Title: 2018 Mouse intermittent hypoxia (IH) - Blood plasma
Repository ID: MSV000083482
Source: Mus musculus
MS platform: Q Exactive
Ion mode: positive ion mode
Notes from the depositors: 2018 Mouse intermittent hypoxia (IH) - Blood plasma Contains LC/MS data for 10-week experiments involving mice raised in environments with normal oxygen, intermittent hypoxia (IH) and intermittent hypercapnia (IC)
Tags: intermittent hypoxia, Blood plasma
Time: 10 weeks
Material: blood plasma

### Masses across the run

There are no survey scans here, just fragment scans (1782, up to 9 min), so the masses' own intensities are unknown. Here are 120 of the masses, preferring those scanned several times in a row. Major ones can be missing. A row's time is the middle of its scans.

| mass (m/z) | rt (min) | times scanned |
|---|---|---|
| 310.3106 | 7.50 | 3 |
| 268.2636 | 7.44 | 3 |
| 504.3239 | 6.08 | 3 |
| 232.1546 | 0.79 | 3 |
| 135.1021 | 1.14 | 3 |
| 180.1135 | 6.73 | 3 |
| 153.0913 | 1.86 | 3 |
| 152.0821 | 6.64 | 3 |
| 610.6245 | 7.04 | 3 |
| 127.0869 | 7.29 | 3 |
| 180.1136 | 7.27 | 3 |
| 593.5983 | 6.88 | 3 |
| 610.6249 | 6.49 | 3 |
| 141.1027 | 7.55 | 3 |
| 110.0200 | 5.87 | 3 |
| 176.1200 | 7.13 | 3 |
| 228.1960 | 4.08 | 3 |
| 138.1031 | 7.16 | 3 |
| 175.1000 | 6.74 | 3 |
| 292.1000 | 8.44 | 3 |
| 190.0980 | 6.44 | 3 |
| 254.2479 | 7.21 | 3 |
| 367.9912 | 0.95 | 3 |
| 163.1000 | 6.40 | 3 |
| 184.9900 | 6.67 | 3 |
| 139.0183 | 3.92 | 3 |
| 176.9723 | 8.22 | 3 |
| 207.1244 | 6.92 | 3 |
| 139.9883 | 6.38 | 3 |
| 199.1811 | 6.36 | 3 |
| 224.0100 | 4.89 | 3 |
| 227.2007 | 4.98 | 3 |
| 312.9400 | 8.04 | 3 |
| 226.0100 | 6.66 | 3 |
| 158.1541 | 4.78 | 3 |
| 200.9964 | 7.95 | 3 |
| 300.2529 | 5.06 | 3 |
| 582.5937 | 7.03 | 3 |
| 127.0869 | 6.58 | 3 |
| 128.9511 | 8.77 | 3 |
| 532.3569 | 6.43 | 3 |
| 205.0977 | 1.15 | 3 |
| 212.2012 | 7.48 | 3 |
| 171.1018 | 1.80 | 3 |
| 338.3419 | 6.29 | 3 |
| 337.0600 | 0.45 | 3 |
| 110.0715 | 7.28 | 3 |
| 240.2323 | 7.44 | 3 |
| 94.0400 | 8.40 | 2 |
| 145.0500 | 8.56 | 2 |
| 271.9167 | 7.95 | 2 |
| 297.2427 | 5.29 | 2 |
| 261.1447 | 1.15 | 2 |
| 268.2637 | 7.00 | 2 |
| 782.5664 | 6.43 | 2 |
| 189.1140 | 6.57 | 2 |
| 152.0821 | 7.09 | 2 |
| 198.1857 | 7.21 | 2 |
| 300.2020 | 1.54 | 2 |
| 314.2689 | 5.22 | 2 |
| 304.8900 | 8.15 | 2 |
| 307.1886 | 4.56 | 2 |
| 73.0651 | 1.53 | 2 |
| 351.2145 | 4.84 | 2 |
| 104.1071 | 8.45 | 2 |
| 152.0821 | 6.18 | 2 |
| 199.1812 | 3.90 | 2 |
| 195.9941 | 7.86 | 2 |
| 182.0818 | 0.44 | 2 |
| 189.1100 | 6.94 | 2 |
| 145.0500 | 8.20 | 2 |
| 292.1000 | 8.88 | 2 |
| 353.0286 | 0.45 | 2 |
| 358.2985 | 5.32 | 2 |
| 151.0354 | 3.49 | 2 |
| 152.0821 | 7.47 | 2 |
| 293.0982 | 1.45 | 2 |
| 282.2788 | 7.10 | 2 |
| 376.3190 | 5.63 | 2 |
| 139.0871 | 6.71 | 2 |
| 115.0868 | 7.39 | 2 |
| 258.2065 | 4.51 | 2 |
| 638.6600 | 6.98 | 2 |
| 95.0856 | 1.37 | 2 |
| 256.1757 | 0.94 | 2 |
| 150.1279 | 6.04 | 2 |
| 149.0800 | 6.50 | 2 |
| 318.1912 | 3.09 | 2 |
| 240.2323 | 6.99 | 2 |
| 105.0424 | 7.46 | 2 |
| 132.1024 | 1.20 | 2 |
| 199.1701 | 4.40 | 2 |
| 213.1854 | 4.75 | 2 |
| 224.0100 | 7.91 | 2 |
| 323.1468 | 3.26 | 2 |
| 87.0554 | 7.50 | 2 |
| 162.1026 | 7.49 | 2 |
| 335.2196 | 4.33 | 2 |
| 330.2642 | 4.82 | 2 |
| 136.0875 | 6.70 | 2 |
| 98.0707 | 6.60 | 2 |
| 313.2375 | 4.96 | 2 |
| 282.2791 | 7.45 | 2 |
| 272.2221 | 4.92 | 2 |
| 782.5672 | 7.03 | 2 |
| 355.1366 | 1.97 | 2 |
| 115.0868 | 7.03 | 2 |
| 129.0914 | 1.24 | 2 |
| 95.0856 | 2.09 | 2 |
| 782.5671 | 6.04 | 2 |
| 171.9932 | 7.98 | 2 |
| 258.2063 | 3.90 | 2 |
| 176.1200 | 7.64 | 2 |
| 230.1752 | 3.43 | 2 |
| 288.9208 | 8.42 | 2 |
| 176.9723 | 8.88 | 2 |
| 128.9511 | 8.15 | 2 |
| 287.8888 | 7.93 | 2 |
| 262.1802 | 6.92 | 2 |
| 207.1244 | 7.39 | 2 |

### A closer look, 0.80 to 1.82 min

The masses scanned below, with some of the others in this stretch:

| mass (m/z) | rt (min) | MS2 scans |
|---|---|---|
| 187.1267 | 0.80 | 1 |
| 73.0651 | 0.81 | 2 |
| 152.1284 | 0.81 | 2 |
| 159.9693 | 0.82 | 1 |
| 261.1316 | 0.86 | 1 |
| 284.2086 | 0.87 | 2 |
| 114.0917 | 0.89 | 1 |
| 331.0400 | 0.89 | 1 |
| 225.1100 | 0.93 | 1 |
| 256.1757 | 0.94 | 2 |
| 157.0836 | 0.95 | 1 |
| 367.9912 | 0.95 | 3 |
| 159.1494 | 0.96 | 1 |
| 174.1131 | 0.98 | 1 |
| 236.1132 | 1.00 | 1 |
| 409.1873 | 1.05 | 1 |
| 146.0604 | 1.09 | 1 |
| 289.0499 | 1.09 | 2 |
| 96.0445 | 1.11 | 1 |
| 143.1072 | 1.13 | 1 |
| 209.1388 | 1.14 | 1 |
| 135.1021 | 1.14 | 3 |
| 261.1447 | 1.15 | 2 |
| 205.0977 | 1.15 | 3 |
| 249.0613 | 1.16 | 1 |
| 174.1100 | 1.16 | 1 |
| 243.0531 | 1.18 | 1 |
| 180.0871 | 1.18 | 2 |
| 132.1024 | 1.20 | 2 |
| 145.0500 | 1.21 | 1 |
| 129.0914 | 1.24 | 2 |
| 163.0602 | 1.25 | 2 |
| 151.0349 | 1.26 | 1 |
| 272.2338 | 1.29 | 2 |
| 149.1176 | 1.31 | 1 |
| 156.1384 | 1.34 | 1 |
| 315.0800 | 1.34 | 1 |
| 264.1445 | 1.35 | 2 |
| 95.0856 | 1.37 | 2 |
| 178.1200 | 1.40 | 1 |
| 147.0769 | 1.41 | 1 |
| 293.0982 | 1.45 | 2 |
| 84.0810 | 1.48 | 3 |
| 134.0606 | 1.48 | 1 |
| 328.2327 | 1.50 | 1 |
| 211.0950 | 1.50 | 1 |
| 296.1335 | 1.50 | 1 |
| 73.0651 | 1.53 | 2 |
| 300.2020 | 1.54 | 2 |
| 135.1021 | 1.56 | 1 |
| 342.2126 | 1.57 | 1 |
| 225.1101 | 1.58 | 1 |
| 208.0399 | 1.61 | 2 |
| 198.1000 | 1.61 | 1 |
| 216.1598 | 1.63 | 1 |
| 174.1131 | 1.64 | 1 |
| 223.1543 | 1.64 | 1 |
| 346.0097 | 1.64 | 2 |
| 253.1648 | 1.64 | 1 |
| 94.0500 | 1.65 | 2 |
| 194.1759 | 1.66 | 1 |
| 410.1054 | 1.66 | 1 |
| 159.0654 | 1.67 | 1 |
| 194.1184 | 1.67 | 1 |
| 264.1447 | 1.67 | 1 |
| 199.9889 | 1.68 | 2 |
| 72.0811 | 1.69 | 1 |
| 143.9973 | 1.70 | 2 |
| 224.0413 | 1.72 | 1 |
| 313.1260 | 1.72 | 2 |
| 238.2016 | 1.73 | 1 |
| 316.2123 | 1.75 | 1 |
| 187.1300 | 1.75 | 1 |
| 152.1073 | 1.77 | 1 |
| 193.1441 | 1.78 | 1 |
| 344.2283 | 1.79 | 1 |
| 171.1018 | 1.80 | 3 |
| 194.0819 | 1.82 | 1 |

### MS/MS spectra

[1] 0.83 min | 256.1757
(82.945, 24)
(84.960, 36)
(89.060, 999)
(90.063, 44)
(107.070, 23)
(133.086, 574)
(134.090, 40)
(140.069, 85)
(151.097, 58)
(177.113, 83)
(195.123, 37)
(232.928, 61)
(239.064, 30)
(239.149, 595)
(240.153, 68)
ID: pentaethylene glycol, OCCOCCOCCOCCOCCO; C10H22O6, [M+NH4]+. No standard was run. (p = 0.90). Class: Organooxygen compounds.
Possible structures for C10H22O6 [M+NH4]+ (probability):
0.90 pentaethylene glycol, OCCOCCOCCOCCOCCO
0.10 something else
Peaks:
89.060 C4H9O2+ (piece *CCOCCO)
133.086 C6H13O3+ (piece *CCOCCOCCO)
151.097 C6H15O4+ (piece *OCCOCCOCCO)
177.113 C8H17O4+ (piece *CCOCCOCCOCCO)
239.149 C10H23O6+ loss of NH3

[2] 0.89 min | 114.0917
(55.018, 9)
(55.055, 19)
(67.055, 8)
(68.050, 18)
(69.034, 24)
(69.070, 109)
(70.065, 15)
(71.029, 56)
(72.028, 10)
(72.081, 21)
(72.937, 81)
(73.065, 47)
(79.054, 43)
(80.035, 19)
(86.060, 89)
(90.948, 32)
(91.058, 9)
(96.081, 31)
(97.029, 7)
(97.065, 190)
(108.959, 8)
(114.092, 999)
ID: The ion is C6H12NO+. (p = 1.00).
Peaks:
55.018 C3H3O+ loss of C3H9N
55.055 C4H7+ loss of C2H5NO
67.055 C5H7+ loss of CH5NO
68.050 C4H6N+ loss of C2H6O
69.034 C4H5O+ loss of C2H7N
69.070 C5H9+ loss of CH3NO
70.065 C4H8N+ loss of C2H4O
72.081 C4H10N+ loss of C2H2O
73.065 C4H9O+ loss of C2H3N
79.054 C6H7+ loss of H2O + NH3
86.060 C4H8NO+ loss of C2H4
96.081 C6H10N+ loss of H2O
97.065 C6H9O+ loss of NH3
114.092 C6H12NO+ (precursor)

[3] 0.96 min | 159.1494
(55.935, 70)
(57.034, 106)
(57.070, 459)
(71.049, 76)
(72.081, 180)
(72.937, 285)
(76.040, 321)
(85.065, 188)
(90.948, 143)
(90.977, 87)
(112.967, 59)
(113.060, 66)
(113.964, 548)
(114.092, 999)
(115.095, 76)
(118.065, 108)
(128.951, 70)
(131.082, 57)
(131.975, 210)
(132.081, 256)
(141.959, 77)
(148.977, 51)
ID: Likely formula C8H18N2O ([M+H]+, ion C8H19N2O+). (p = 0.95).
Peaks:
57.034 C3H5O+ loss of C5H14N2
57.070 C4H9+ loss of C4H10N2O
71.049 C4H7O+ loss of C4H12N2
72.081 C4H10N+ loss of C4H9NO
85.065 C5H9O+ loss of C3H10N2
114.092 C6H12NO+ loss of C2H7N

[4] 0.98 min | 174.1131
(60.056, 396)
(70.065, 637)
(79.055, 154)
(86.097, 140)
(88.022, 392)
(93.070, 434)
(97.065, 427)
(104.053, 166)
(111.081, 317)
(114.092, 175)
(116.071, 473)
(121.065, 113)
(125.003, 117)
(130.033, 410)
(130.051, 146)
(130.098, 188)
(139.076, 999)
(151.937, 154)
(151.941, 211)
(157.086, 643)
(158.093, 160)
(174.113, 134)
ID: The ion is C8H16NO3+. (p = 0.99).
Peaks:
70.065 C4H8N+ loss of C4H8O3
79.055 C6H7+
86.097 C5H12N+ loss of C3H4O3
93.070 C7H9+
97.065 C6H9O+ loss of C2H7NO2
111.081 C7H11O+ loss of CH5NO2
114.092 C6H12NO+ loss of C2H4O2
116.071 C5H10NO2+ loss of C3H6O
121.065 C8H9O+ loss of 2 H2O + NH3
130.051 C5H8NO3+ loss of C3H8
139.076 C8H11O2+ loss of H2O + NH3
157.086 C8H13O3+ loss of NH3
174.113 C8H16NO3+ (precursor)

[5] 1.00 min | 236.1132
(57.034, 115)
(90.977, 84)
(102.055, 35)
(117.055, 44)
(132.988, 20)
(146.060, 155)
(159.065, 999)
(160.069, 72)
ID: [M+NH4]+ of C9H14O6; best candidate, uncertain: triacetin, CC(=O)OCC(COC(C)=O)OC(C)=O. (p = 0.54).
Possible structures for C9H14O6 [M+NH4]+ (probability):
0.54 triacetin, CC(=O)OCC(COC(C)=O)OC(C)=O
0.46 something else
Peaks:
57.034 C3H5O+ loss of C6H13NO5
117.055 C5H9O3+ loss of C4H9NO3
159.065 C7H11O4+ loss of C2H7NO2

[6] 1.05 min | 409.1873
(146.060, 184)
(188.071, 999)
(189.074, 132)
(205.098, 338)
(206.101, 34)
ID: The ion is C22H25N4O4+. (p = 0.99). Class: Indoles and derivatives.
Peaks:
146.060 C9H8NO+
188.071 C11H10NO2+
205.098 C11H13N2O2+

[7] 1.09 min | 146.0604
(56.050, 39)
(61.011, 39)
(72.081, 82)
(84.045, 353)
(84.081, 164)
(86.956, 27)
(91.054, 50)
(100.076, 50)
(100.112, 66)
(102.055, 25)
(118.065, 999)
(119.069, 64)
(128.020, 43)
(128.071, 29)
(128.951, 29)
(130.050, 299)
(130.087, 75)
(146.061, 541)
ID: The ion is C9H8NO+. May be an in-source fragment. (p = 0.95).
Peaks:
91.054 C7H7+ loss of C2HNO
118.065 C8H8N+ loss of CO
146.061 C9H8NO+ (precursor)

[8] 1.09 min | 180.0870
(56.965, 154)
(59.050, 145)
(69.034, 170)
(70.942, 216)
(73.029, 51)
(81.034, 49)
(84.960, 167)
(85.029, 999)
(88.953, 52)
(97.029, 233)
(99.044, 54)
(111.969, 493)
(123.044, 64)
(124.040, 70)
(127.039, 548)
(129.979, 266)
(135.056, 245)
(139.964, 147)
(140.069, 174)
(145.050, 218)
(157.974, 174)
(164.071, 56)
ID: The ion is C6H14NO5+. (p = 0.93).
Peaks:
59.050 C3H7O+ loss of C3H7NO4
69.034 C4H5O+
73.029 C3H5O2+ loss of C3H9NO3
81.034 C5H5O+
85.029 C4H5O2+
97.029 C5H5O2+
99.044 C5H7O2+
127.039 C6H7O3+ loss of 2 H2O + NH3
145.050 C6H9O4+ loss of H2O + NH3

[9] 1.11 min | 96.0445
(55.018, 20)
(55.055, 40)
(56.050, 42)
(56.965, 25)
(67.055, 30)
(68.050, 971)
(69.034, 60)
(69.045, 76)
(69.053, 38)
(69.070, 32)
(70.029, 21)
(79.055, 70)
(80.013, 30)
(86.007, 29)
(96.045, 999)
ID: The ion is C5H6NO+. (p = 0.99).
Peaks:
68.050 C4H6N+ loss of CO
69.034 C4H5O+ loss of HCN
96.045 C5H6NO+ (precursor)

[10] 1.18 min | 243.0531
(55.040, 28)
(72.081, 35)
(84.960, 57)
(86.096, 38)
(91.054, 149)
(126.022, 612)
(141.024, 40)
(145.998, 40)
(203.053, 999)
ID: The ion is C11H12KN2O2+. This ion alone may not settle the call. Much of the strong signal is not assigned to this ion.

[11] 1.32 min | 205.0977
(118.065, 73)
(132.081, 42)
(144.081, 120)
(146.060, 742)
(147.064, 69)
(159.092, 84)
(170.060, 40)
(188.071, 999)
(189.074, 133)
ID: C11H12N2O2, seen as [M+H]+. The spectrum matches Tryptophan, NC(Cc1c[nH]c2ccccc12)C(=O)O (MSI level 2). Could also be O=C(O)CNCc1c[nH]c2ccccc12. Belongs to Organoheterocyclic compounds / Indoles and derivatives.
Peaks:
118.065 C8H8N+ loss of C3H5NO2
132.081 C9H10N+ loss of C2H3NO2
144.081 C10H10N+ loss of CH3NO2
146.060 C9H8NO+ loss of C2H5NO
159.092 C10H11N2+ loss of CH2O2
170.060 C11H8NO+ loss of H2O + NH3
188.071 C11H10NO2+ loss of NH3

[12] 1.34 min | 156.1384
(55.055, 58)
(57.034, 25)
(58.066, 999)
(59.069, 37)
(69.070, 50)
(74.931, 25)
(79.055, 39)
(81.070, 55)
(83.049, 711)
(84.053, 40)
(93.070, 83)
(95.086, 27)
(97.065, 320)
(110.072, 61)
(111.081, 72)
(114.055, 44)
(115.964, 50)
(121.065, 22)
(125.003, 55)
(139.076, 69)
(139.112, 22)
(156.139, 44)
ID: [M+H]+ of C9H17NO; best candidate, uncertain: Triacetonamine, CC1(C)CC(=O)CC(C)(C)N1. (p = 0.65).
Possible structures for C9H17NO [M+H]+ (probability):
0.65 Triacetonamine, CC1(C)CC(=O)CC(C)(C)N1
0.03 6-amino-2-methyloct-2-en-4-one, CCC(N)CC(=O)C=C(C)C
0.32 something else
Peaks:
55.055 C4H7+ loss of C5H11NO
58.066 C3H8N+ loss of C6H10O
69.070 C5H9+ loss of C4H9NO
81.070 C6H9+ loss of C3H9NO
83.049 C5H7O+ loss of C4H11N
93.070 C7H9+
97.065 C6H9O+ loss of C3H9N
111.081 C7H11O+ loss of C2H7N
156.139 C9H18NO+ (precursor)

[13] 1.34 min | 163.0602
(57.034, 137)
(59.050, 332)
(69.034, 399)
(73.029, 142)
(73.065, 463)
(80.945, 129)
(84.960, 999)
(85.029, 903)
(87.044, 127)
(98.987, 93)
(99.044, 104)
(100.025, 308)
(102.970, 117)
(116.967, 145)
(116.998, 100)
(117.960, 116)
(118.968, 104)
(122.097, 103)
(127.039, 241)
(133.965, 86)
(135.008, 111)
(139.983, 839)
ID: The ion is C6H11O5+.

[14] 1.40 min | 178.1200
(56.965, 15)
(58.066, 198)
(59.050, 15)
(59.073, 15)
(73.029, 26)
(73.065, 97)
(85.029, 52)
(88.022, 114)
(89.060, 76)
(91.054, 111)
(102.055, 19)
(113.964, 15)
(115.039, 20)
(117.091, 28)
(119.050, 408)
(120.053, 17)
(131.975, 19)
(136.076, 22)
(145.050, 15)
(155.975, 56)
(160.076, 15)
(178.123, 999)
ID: Comes out with scan 12, and the two masses fit one molecule, C9H17NO, as [M+H]+ there and [M+Na]+ here. From this scan alone: Likely formula C11H15NO ([M+H]+, ion C11H16NO+). (p = 0.83).
Peaks:
58.066 C3H8N+ loss of C8H8O
73.065 C4H9O+ loss of C7H7N
91.054 C7H7+ loss of C4H9NO
119.050 C8H7O+ loss of C3H9N
136.076 C8H10NO+ loss of C3H6
178.123 C11H16NO+ (precursor)

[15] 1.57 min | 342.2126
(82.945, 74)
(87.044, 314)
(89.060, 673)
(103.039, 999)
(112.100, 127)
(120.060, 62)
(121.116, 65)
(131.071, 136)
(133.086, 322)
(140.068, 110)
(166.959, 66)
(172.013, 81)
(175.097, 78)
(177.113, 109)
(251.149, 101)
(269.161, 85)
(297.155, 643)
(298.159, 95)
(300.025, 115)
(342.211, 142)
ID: Likely formula C14H28O8 ([M+NH4]+, ion C14H32NO8+). (p = 0.91).
Possible structures for C14H28O8 [M+NH4]+ (probability):
0.18 CCOC(=O)COCCOCCOCCOCCOCCO
0.82 something else
Peaks:
87.044 C4H7O2+
89.060 C4H9O2+
103.039 C4H7O3+
131.071 C6H11O3+
133.086 C6H13O3+
175.097 C8H15O4+
177.113 C8H17O4+ loss of C6H15NO4
251.149 C11H23O6+ loss of C3H9NO2
269.161 C11H25O7+ loss of C3H7NO
297.155 C12H25O8+ loss of C2H7N
342.211 C14H32NO8+ (precursor)

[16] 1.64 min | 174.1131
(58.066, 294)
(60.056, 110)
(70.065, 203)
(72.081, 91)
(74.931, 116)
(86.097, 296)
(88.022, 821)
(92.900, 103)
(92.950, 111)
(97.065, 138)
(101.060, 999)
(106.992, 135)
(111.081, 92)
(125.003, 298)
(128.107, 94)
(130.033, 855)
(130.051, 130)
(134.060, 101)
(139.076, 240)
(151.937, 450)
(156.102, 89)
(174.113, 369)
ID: Best ion formula, uncertain: C8H16NO3+. This scan alone may not settle the call.

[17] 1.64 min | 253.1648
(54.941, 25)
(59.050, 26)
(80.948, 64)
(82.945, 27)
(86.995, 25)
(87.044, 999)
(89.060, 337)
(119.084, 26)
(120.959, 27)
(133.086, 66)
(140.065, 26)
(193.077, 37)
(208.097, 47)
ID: Likely formula C11H24O6 ([M+H]+, ion C11H25O6+). (p = 0.97). Class: Organooxygen compounds.
Peaks:
87.044 C4H7O2+
89.060 C4H9O2+ loss of C7H16O4
133.086 C6H13O3+ loss of C5H12O3

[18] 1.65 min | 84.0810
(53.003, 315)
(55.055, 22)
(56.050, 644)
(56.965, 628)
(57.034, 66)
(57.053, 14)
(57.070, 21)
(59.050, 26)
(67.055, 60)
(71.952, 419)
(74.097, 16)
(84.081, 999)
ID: The ion is C5H10N+.

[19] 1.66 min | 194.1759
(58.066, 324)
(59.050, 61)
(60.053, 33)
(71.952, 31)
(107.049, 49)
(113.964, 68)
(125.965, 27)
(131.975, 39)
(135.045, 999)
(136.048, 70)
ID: No confident match or formula.

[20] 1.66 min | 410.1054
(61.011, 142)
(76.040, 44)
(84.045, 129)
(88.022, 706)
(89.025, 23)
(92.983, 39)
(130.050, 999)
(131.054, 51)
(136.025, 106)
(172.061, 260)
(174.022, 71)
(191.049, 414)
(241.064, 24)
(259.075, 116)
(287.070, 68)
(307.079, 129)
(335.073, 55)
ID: Likely formula C14H23N3O7S2 ([M+H]+, ion C14H24N3O7S2+). (p = 0.99). Class: Carboxylic acids and derivatives.
Possible structures for C14H23N3O7S2 [M+H]+ (probability):
0.21 CSCSCC(NC(=O)CCC(NC(C)=O)C(=O)O)C(=O)NCC(=O)O (in silico)
0.08 CSCSCC(NC(=O)C(CCC(=O)O)NC(C)=O)C(=O)NCC(=O)O
0.71 something else
Peaks:
61.011 C2H5S+
76.040 C2H6NO2+
84.045 C4H6NO+
88.022 C3H6NS+
130.050 C5H8NO3+
136.025 C4H10NS2+
172.061 C7H10NO4+
174.022 C6H8NO3S+
259.075 C10H15N2O4S+ loss of C4H9NO3S
287.070 C11H15N2O5S+ loss of C3H9NO2S
307.079 C11H19N2O4S2+ loss of C3H5NO3
335.073 C12H19N2O5S2+ loss of C2H5NO2

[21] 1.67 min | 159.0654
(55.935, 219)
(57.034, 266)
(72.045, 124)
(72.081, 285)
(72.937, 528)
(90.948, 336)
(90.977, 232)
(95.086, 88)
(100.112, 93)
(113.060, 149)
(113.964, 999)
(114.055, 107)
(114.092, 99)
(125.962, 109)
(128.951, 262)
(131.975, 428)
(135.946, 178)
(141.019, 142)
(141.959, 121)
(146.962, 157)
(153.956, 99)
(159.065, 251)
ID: Best ion formula, uncertain: C7H11O4+. This scan alone may not settle the call. Much of the strong signal is not assigned to this ion.

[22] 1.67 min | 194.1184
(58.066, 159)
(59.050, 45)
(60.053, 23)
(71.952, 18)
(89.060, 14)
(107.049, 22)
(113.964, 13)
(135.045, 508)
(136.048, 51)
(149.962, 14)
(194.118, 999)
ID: Best ion formula, uncertain: C11H16NO2+. (p = 0.66).
Possible structures for C11H16NO2 [M]+ (probability):
0.28 (3-carboxyphenyl)methyl-trimethylazanium, C[N+](C)(C)Cc1cccc(C(=O)O)c1
0.05 (4-carboxyphenyl)methyl-trimethylazanium, C[N+](C)(C)Cc1ccc(C(=O)O)cc1
0.67 something else
Peaks:
58.066 C3H8N+ loss of C8H8O2
59.050 C3H7O+ loss of C8H9NO
107.049 C7H7O+ loss of C4H9NO
135.045 C8H7O2+ loss of C3H9N
194.118 C11H16NO2+ (precursor)

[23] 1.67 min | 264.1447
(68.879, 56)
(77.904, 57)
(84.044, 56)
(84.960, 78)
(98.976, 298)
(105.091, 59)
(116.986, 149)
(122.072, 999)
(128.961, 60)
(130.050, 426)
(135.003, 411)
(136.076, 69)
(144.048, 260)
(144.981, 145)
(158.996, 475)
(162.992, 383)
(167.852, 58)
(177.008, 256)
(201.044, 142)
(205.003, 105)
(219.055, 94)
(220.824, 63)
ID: Best ion formula, uncertain: C11H22NO6+. This spectrum alone may not be enough to confirm it. Much of the strong signal is not assigned to this ion.

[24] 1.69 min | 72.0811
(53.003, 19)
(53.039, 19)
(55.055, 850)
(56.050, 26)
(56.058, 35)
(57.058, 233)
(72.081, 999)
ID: Best ion formula, uncertain: C4H10N+. (p = 0.87).
Peaks:
55.055 C4H7+ loss of NH3
72.081 C4H10N+ (precursor)

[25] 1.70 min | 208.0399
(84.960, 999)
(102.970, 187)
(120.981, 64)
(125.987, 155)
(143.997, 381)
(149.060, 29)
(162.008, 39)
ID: Likely calcium adduct ion: CaC7H10N3O2+. (p = 0.80)

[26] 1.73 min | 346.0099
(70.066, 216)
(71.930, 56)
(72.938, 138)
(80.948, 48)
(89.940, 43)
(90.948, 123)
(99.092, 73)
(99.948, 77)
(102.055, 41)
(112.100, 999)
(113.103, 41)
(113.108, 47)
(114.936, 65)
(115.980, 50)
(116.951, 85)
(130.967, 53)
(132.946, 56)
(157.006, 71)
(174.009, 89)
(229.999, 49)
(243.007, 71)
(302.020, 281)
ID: Likely iron adduct ion: FeC10H14N2O8+. (p = 0.67)

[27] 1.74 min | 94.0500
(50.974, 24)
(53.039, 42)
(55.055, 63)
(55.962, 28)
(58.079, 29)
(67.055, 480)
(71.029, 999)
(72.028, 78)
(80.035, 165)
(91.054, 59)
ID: Not annotated.

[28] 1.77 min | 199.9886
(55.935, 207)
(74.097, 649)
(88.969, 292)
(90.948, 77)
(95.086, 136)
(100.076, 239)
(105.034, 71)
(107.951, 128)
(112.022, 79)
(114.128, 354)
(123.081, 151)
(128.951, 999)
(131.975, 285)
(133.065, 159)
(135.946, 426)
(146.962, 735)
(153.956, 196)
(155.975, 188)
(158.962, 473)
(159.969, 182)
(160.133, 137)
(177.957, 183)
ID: Likely inorganic or metal-containing ion. (p = 0.80)

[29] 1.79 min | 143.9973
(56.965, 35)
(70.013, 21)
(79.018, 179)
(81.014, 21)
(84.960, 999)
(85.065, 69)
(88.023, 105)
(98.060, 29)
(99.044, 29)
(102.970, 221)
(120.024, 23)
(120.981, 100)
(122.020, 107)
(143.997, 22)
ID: Fragments with one fitting formula: 79.018 C5H3O+.

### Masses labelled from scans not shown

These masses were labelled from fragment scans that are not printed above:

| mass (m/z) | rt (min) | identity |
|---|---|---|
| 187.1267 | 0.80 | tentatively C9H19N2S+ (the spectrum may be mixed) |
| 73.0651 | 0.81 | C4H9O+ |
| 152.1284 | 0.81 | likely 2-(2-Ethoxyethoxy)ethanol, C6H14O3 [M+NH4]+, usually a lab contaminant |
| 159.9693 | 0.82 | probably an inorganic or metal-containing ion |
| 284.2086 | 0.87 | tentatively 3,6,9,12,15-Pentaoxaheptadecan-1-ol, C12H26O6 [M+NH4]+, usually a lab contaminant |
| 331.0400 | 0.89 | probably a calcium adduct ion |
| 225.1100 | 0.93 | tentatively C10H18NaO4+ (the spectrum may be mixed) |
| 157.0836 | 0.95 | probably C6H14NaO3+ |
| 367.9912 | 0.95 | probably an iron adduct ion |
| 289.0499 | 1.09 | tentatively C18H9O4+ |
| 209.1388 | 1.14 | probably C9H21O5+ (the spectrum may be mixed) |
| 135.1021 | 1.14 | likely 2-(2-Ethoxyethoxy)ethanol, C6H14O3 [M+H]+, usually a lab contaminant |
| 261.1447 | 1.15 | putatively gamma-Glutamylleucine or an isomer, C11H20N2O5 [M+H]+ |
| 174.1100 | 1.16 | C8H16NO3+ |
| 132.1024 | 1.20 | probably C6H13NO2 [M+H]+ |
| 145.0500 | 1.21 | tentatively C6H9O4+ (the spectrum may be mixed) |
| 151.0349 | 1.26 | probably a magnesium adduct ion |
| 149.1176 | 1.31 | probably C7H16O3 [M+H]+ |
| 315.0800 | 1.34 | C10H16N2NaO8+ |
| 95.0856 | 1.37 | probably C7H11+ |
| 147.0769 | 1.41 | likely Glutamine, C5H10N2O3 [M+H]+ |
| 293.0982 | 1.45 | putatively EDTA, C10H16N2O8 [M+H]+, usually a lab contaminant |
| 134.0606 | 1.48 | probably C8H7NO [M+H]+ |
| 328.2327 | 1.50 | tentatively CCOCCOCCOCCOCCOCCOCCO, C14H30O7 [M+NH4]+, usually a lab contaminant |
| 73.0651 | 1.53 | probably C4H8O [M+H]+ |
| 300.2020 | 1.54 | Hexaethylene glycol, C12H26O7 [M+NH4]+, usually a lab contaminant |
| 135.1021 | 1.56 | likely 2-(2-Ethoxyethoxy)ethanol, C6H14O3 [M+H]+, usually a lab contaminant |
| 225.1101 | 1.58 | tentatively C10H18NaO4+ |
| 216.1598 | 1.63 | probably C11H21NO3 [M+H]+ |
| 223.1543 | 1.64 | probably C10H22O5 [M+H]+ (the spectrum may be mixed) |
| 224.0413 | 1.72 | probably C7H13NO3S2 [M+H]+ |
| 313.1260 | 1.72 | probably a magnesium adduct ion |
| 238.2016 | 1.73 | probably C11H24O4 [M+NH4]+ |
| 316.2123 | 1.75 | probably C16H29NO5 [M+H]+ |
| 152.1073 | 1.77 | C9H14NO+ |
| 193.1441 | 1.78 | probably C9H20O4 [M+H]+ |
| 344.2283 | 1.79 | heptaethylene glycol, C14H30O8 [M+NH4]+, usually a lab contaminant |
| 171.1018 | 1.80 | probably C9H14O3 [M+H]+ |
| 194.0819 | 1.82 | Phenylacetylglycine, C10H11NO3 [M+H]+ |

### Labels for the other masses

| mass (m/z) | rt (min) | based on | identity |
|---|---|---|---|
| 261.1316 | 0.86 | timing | probably [M+Na]+ of the molecule that gives 256.1757 (pentaethylene glycol), usually a lab contaminant |
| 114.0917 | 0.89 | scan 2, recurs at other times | C6H12NO+ (perhaps background, or a peak's tail) |
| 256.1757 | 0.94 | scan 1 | pentaethylene glycol, C10H22O6 [M+NH4]+, usually a lab contaminant |
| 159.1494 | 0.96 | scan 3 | probably C8H18N2O [M+H]+ |
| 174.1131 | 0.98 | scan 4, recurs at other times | C8H16NO3+ (perhaps background, or a peak's tail) |
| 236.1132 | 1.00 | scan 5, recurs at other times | tentatively triacetin, C9H14O6 [M+NH4]+ (perhaps background, or a peak's tail) |
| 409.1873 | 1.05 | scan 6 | C22H25N4O4+ |
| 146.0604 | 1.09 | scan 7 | C9H8NO+ |
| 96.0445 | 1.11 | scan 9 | C5H6NO+ |
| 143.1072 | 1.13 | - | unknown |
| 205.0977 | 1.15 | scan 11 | putatively Tryptophan or an isomer, C11H12N2O2 [M+H]+ |
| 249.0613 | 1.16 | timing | probably [M+2Na-H]+ of the molecule that gives 205.0977 (putatively Tryptophan or an isomer) |
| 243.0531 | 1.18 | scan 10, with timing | probably [M+K]+ of the molecule that gives 205.0977 (putatively Tryptophan or an isomer) |
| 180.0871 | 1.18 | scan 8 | C6H14NO5+ |
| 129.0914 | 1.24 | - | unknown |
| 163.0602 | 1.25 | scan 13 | probably C6H11O5+ |
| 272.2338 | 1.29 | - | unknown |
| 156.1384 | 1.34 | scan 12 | tentatively Triacetonamine, C9H17NO [M+H]+, usually a lab contaminant |
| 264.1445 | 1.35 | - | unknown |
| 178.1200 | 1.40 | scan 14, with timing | probably C11H15NO [M+H]+, though it may just be [M+Na]+ of the molecule that gives 156.1384 (tentatively Triacetonamine), usually a lab contaminant |
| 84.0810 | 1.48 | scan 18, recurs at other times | probably C5H10N+ (perhaps background, or a peak's tail) |
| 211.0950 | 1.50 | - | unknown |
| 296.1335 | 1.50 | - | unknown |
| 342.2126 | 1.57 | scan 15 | probably C14H28O8 [M+NH4]+ |
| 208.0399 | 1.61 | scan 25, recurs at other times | probably a calcium adduct ion (perhaps background, or a peak's tail) |
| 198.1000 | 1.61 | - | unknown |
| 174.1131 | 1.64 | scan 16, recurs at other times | tentatively C8H16NO3+ (perhaps background, or a peak's tail) |
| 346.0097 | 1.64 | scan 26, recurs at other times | probably an iron adduct ion (perhaps background, or a peak's tail) |
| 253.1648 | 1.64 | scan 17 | probably C11H24O6 [M+H]+ |
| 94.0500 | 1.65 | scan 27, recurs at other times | unknown (perhaps background, or a peak's tail) |
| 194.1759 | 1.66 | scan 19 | unknown |
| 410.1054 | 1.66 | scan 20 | probably C14H23N3O7S2 [M+H]+ |
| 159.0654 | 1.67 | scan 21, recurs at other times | tentatively C7H11O4+ (the spectrum may be mixed) (perhaps background, or a peak's tail) |
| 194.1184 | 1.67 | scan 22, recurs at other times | tentatively C11H16NO2+ (perhaps background, or a peak's tail) |
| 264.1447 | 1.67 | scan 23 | tentatively C11H22NO6+ (the spectrum may be mixed) |
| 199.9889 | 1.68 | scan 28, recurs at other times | probably an inorganic or metal-containing ion (perhaps background, or a peak's tail) |
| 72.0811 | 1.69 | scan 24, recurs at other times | tentatively C4H10N+ (perhaps background, or a peak's tail) |
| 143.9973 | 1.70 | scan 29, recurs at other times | unknown (perhaps background, or a peak's tail) |
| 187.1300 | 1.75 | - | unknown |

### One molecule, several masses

- At 0.94 min, 2 masses probably come from one molecule, pentaethylene glycol (C10H22O6), usually a lab contaminant: 256.1757 [M+NH4]+ and 261.1316 [M+Na]+.
- At 1.15 min, 3 masses probably come from one molecule, putatively Tryptophan or an isomer (C11H12N2O2): 205.0977 [M+H]+, 243.0531 [M+K]+ and 249.0613 [M+2Na-H]+.